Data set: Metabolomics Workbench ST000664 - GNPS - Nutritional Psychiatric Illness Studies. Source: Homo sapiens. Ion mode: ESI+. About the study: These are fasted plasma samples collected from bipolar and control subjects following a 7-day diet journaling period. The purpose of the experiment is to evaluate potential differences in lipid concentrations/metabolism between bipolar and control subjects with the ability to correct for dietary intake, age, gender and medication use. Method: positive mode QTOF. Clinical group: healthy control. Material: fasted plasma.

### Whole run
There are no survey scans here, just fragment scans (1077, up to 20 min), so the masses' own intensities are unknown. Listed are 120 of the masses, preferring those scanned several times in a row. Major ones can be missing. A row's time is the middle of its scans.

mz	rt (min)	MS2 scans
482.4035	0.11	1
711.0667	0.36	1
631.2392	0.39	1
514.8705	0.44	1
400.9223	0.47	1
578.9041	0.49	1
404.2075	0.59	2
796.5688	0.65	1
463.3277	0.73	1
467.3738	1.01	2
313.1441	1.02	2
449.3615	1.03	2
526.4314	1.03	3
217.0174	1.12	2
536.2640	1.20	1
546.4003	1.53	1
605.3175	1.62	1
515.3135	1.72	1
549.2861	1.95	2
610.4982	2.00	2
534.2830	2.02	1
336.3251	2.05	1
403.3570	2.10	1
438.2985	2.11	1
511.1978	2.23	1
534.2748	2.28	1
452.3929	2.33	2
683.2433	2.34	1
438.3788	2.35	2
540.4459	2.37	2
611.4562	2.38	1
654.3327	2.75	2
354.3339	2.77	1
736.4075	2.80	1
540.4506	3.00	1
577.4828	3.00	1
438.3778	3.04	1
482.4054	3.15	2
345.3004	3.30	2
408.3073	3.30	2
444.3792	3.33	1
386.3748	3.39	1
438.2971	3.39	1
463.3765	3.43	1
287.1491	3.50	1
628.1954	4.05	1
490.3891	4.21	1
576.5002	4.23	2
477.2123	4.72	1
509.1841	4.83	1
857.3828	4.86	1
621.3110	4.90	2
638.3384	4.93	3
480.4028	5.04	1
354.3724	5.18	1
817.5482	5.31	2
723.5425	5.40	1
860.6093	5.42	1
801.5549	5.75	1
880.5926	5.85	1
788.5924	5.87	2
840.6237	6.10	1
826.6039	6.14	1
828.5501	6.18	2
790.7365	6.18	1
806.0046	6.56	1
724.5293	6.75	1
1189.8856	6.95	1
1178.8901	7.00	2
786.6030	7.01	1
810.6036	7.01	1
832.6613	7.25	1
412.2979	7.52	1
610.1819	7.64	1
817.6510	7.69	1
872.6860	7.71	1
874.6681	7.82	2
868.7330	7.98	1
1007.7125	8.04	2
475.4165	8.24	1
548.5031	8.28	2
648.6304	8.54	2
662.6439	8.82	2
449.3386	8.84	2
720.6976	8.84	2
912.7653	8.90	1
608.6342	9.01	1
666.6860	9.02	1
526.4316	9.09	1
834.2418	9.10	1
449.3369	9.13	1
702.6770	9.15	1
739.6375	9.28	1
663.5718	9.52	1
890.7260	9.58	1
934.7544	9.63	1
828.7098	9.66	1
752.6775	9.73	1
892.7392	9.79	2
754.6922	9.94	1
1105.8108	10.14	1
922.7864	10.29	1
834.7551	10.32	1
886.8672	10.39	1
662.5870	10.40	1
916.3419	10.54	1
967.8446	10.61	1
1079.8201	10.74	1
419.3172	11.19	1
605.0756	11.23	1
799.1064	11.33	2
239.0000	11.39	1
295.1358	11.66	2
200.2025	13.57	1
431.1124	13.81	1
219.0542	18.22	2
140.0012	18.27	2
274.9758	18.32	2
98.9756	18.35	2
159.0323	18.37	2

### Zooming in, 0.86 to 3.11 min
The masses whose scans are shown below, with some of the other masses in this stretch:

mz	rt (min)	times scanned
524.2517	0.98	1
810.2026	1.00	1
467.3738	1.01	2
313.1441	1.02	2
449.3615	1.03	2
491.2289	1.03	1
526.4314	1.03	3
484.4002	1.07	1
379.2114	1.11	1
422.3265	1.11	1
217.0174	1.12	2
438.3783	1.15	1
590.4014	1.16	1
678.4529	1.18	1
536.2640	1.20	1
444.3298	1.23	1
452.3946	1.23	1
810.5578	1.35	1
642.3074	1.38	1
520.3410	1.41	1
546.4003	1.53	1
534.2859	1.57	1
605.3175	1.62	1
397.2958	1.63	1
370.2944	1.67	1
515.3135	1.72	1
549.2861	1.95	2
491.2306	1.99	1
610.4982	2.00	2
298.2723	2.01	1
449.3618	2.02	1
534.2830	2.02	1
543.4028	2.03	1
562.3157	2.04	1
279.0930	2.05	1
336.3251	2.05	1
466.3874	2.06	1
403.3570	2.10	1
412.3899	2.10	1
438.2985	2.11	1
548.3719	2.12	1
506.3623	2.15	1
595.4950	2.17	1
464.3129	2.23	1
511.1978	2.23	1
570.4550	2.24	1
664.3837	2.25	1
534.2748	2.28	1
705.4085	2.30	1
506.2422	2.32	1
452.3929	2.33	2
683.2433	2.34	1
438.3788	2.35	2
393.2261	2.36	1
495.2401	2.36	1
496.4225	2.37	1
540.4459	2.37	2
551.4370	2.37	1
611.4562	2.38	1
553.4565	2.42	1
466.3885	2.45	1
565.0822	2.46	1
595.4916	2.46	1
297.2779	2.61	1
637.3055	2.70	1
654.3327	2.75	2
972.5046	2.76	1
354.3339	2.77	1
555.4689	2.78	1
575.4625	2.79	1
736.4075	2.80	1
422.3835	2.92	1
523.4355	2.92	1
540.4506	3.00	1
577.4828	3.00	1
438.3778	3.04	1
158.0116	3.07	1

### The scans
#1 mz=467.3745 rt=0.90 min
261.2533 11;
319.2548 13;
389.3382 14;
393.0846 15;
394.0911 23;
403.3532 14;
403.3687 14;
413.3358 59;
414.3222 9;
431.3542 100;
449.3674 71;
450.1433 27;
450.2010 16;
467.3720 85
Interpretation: Ion formula probably C28H51O5+. This scan alone may not settle the call.

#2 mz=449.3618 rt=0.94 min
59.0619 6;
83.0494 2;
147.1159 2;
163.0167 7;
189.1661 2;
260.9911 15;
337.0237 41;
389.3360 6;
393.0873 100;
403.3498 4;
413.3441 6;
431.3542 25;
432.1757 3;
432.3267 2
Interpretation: Composition C28H49O4+; not identified further. This scan alone may not settle the call.

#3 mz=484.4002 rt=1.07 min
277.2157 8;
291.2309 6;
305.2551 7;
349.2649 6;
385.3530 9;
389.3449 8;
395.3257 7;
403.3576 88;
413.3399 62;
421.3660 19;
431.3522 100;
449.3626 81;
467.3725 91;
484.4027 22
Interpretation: Ion formula probably C28H54NO5+.
Fragment ions: m/z 389.3449 C26H45O2+; m/z 403.3576 C27H47O2+; m/z 431.3522 C28H47O3+ (2 H2O + NH3 lost); m/z 449.3626 C28H49O4+ (H2O + NH3 lost); m/z 467.3725 C28H51O5+ (NH3 lost); m/z 484.4027 precursor

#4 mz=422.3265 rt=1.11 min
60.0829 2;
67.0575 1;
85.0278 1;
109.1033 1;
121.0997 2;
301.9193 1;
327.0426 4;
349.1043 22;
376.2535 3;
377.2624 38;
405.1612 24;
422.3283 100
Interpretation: Ion formula probably C25H44NO4+. This scan alone may not settle the call.

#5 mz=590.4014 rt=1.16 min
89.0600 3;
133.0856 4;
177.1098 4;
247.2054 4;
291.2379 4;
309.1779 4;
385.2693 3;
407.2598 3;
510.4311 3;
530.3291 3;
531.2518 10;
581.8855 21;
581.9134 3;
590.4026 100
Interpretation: Small ions: 89.0600 C4H9O2+.

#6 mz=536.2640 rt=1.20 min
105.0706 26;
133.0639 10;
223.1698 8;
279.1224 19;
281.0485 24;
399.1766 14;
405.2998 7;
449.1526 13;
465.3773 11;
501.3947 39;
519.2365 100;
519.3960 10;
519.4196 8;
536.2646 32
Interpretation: Losses from the precursor: NH3 to 519.2365. Small ions: 105.0706 C8H9+.

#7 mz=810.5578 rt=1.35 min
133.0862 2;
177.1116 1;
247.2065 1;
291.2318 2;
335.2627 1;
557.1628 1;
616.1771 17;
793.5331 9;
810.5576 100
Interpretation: C41H80NO14+; most likely C41H76O14 as [M+NH4]+. No structure assigned.

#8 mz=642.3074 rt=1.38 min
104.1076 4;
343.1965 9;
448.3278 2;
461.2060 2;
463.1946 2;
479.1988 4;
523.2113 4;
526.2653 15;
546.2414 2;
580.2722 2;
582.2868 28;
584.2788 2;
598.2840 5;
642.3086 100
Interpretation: Losses from the precursor: C2H4O2 to 582.2868. Small ions: 104.1076 C5H14NO+.

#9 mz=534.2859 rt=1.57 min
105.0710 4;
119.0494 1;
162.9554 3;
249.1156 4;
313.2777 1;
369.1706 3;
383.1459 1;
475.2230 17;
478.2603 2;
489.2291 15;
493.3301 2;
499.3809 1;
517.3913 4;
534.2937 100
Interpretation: Losses from the precursor: C2H7N to 489.2291. Small ions: 105.0710 C8H9+.

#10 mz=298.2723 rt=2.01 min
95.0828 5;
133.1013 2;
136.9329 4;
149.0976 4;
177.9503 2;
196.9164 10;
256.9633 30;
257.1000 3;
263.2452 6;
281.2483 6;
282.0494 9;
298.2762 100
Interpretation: Composition C18H36NO2+; not identified further. This scan alone may not settle the call.

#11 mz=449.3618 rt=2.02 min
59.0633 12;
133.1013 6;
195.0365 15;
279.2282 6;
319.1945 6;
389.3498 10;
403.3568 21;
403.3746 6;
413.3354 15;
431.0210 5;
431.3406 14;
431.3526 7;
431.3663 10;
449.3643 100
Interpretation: Ion formula probably C28H49O4+.

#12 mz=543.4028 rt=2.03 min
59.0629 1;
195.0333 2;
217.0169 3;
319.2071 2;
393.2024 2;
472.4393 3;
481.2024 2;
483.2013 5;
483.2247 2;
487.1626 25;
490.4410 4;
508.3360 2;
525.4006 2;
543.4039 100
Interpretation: Ion formula probably C32H56NaO5+. This ion alone may not settle the call.

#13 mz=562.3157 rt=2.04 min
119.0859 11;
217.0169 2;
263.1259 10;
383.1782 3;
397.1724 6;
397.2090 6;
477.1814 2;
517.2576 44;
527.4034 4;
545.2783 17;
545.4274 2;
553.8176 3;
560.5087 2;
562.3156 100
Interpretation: Losses from the precursor: C2H7N to 517.2576. Small ions: 119.0859 C9H11+.

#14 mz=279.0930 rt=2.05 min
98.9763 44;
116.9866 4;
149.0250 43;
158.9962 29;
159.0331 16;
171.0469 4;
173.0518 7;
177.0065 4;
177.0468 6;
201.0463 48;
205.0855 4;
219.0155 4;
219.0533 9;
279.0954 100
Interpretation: Triphenylphosphine oxide, O=P(c1ccccc1)(c1ccccc1)c1ccccc1 or a close isomer (C18H15OP, [M+H]+).

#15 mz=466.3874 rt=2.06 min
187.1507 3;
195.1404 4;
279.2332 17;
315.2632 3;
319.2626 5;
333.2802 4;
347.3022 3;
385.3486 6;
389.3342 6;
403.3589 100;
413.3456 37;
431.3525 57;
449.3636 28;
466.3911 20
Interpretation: A weak lead: FA 28:4;O2, C28H48O4, [M+NH4]+.
Fragment ions: m/z 279.2332 C18H31O2+; m/z 319.2626 C21H35O2+; m/z 385.3486 C27H45O+; m/z 403.3589 C27H47O2+ (CH5NO2 lost); m/z 431.3525 C28H47O3+ (H2O + NH3 lost); m/z 449.3636 C28H49O4+ (NH3 lost); m/z 466.3911 precursor

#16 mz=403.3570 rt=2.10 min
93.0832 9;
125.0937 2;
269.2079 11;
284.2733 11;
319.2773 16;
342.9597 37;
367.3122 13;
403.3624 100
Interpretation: Composition C27H47O2+; not identified further. May be an in-source fragment.

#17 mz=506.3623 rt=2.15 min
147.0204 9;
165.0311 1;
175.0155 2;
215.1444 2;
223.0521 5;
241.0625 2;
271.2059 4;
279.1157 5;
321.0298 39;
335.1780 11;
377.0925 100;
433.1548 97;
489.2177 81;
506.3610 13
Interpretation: Ion formula probably C26H53NO6P+. Some main peaks are unassigned, so the spectrum may be mixed.

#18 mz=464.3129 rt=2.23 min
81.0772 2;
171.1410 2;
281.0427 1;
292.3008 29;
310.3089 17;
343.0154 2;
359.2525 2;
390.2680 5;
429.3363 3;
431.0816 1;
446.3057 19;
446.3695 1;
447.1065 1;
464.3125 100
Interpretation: Likely the lipid LPE O-18:2 (C23H46NO6P, [M+H]+). This scan alone may not settle the call.
Fragment ions: m/z 292.3008 C20H38N+; m/z 446.3057 C23H45NO5P+ (H2O lost); m/z 464.3125 precursor

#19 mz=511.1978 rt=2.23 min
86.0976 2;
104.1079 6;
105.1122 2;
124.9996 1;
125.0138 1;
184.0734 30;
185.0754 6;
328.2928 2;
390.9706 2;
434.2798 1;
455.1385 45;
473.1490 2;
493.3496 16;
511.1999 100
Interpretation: Losses from the precursor: C4H8 to 455.1385. Small ions: 104.1079 C5H14NO+.

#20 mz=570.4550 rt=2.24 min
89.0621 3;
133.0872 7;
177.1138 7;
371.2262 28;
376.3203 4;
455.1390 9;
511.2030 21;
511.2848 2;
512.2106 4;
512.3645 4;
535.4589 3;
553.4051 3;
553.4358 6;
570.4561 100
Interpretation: Ion formula probably C29H64NO9+. This scan alone may not settle the call.

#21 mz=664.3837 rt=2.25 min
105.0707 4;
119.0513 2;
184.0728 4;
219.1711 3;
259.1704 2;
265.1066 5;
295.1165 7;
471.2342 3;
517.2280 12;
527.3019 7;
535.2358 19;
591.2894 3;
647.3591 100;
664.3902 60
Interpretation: Losses from the precursor: NH3 to 647.3591.

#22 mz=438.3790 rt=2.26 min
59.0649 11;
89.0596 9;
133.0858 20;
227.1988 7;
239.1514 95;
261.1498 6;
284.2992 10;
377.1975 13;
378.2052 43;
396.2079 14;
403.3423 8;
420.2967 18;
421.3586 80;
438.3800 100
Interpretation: C23H52NO6+; most likely C23H48O6 as [M+NH4]+. No structure assigned.

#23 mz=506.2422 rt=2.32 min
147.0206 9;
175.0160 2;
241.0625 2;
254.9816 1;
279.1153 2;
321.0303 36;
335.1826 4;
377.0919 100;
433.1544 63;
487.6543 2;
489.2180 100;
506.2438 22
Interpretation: C23H42NO7P2+; most likely C23H38O7P2 as [M+NH4]+. No structure assigned.
Candidates for C23H38O7P2 [M+NH4]+, with the chance of each: CC(C)(C)c1cc(C(C)(C)C)c(OP2OCC3(CO2)COP(=O)(O)OC3)c(C(C)(C)C)c1 (in silico) 0.18; none of these 0.82
Fragment ions: m/z 147.0206 C5H8O3P+; m/z 321.0303 C11H15O7P2+; m/z 377.0919 C15H23O7P2+; m/z 433.1544 C19H31O7P2+ (C4H11N lost); m/z 489.2180 C23H39O7P2+ (NH3 lost); m/z 506.2438 precursor

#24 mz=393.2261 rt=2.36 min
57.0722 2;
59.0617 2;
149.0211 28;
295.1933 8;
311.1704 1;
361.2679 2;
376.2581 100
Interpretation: Ion formula probably C22H33O6+. This scan alone may not settle the call. Some main peaks are unassigned, so the spectrum may be mixed.

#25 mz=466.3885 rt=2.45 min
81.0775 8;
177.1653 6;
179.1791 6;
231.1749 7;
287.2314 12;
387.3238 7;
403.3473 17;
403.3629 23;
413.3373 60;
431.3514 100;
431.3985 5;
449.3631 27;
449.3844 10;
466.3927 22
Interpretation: Ion formula probably C28H52NO4+. This scan alone may not settle the call.
Candidates for C28H48O4 [M+NH4]+, with the chance of each: CC(C)CCCC(C)C1CCC2C(CC(=O)O)C(C3(C)CCC(O)CC3=O)CCC2(C)C1 0.13; none of these 0.87
Fragment ions: m/z 177.1653 C13H21+; m/z 179.1791 C13H23+; m/z 231.1749 C16H23O+; m/z 403.3473 C26H45NO2+•; m/z 431.3514 C28H47O3+ (H2O + NH3 lost); m/z 449.3631 C28H49O4+ (NH3 lost); m/z 466.3927 precursor

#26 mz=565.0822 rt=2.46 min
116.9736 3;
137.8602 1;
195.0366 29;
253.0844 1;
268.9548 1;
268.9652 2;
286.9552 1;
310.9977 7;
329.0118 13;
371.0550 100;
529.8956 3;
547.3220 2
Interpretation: Formula candidates: C16H27N2O16P2+, score 0.10.

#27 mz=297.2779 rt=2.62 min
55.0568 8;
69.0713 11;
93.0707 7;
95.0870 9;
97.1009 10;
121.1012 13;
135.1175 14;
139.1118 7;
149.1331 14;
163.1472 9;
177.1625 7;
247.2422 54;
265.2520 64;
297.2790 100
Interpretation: Composition C19H37O2+; not identified further.
Fragment ions: m/z 93.0707 C7H9+; m/z 97.1009 C7H13+; m/z 121.1012 C9H13+; m/z 135.1175 C10H15+; m/z 139.1118 C9H15O+; m/z 149.1331 C11H17+; m/z 247.2422 C18H31+; m/z 265.2520 C18H33O+ (CH4O lost); m/z 297.2790 precursor

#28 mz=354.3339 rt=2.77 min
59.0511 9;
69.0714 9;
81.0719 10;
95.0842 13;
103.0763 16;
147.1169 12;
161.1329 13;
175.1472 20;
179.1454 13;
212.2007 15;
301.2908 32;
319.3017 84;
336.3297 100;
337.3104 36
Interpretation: Composition C22H44NO2+; not identified further.
Fragment ions: m/z 103.0763 C5H11O2+; m/z 147.1169 C11H15+; m/z 161.1329 C12H17+; m/z 212.2007 C13H26NO+; m/z 301.2908 C22H37+ (2 H2O + NH3 lost); m/z 319.3017 C22H39O+ (H2O + NH3 lost); m/z 337.3104 C22H41O2+ (NH3 lost)

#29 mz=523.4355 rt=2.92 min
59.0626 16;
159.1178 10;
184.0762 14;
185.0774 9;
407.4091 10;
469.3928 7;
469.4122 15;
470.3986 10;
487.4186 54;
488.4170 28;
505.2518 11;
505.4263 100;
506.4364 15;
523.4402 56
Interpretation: Ion formula probably C32H59O5+.
Fragment ions: m/z 159.1178 C12H15+; m/z 469.3928 C28H53O5+ (C4H6 lost); m/z 487.4186 C32H55O3+ (2 H2O lost); m/z 505.4263 C32H57O4+ (H2O lost); m/z 506.4364 C32H58O4+•; m/z 523.4402 precursor

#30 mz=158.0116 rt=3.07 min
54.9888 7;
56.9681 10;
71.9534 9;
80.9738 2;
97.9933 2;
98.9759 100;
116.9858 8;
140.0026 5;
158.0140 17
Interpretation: Reads as inorganic or metal-containing ion.

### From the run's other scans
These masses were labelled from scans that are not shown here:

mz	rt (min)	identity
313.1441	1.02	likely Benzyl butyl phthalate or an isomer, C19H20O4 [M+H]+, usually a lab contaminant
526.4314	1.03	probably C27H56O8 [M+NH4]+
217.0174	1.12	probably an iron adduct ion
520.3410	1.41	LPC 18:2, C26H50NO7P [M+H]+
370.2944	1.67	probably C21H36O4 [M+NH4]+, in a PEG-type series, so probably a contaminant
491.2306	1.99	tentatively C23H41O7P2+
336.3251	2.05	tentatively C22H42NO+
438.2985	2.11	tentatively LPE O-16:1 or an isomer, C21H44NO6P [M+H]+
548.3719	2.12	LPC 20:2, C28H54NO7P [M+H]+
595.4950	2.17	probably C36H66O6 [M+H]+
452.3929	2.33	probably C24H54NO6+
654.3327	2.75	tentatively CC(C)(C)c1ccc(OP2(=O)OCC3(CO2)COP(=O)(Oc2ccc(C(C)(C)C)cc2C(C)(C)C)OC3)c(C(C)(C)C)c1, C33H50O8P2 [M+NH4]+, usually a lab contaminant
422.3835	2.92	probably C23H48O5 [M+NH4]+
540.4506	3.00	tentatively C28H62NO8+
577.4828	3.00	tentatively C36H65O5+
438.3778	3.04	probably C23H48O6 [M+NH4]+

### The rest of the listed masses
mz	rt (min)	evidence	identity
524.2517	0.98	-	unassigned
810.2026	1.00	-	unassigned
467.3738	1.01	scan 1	tentatively C28H51O5+
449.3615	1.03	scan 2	probably C28H49O4+
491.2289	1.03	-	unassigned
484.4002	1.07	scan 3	tentatively C28H54NO5+
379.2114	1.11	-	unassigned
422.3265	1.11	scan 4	tentatively C25H44NO4+
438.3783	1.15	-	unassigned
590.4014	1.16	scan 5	unassigned
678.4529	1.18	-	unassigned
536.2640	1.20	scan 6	unassigned
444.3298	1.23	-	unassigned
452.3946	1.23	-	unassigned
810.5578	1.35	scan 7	probably C41H76O14 [M+NH4]+
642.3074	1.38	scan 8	unassigned
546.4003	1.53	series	probably a PEG-type polymer or detergent, one of a series with steps of C2H4O
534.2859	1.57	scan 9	unassigned
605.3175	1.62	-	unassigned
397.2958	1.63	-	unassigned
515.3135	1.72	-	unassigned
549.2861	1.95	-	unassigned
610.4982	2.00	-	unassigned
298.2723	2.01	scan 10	probably C18H36NO2+
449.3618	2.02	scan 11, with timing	probably [M+H]+ of the molecule that gives 466.3874 (tentatively FA 28:4;O2)
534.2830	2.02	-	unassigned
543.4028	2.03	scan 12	tentatively C32H56NaO5+
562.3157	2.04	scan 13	unassigned
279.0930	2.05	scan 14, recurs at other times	likely Triphenylphosphine oxide or an isomer, C18H15OP [M+H]+, usually a lab contaminant (perhaps background, or a peak's tail)
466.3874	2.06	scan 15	tentatively FA 28:4;O2, C28H48O4 [M+NH4]+
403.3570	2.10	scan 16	probably C27H47O2+
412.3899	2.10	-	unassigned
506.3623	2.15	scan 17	tentatively C26H53NO6P+ (the spectrum may be mixed)
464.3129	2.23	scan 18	likely LPE O-18:2, C23H46NO6P [M+H]+
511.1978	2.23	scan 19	unassigned
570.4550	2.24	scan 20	tentatively C29H64NO9+
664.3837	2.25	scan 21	unassigned
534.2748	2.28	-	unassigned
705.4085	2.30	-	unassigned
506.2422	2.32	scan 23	probably C23H38O7P2 [M+NH4]+
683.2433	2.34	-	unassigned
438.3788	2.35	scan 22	probably C23H48O6 [M+NH4]+
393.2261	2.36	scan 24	tentatively C22H33O6+ (the spectrum may be mixed)
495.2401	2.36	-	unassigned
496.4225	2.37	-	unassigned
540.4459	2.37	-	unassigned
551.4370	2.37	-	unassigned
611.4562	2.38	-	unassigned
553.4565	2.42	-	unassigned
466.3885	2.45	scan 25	tentatively C28H52NO4+
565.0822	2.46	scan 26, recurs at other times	unassigned (perhaps background, or a peak's tail)
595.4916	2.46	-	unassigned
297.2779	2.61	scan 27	C19H37O2+
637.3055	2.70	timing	probably [M+H]+ of the molecule that gives 654.3327 (C33H50O8P2), usually a lab contaminant
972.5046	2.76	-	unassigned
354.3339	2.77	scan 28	C22H44NO2+
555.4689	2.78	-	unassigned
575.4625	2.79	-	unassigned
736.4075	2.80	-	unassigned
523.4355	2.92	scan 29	tentatively C32H59O5+
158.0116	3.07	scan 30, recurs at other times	probably an inorganic or metal-containing ion (perhaps background, or a peak's tail)

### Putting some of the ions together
- At 2.06 min, 2 masses probably come from one molecule, tentatively FA 28:4;O2 (C28H48O4): 466.3874 [M+NH4]+ and 449.3618 [M+H]+.
- At 2.75 min, 2 masses probably come from one molecule, tentatively CC(C)(C)c1ccc(OP2(=O)OCC3(CO2)COP(=O)(Oc2ccc(C(C)(C)C)cc2C(C)(C)C)OC3)c(C(C)(C)C)c1 (C33H50O8P2), usually a lab contaminant: 654.3327 [M+NH4]+ and 637.3055 [M+H]+.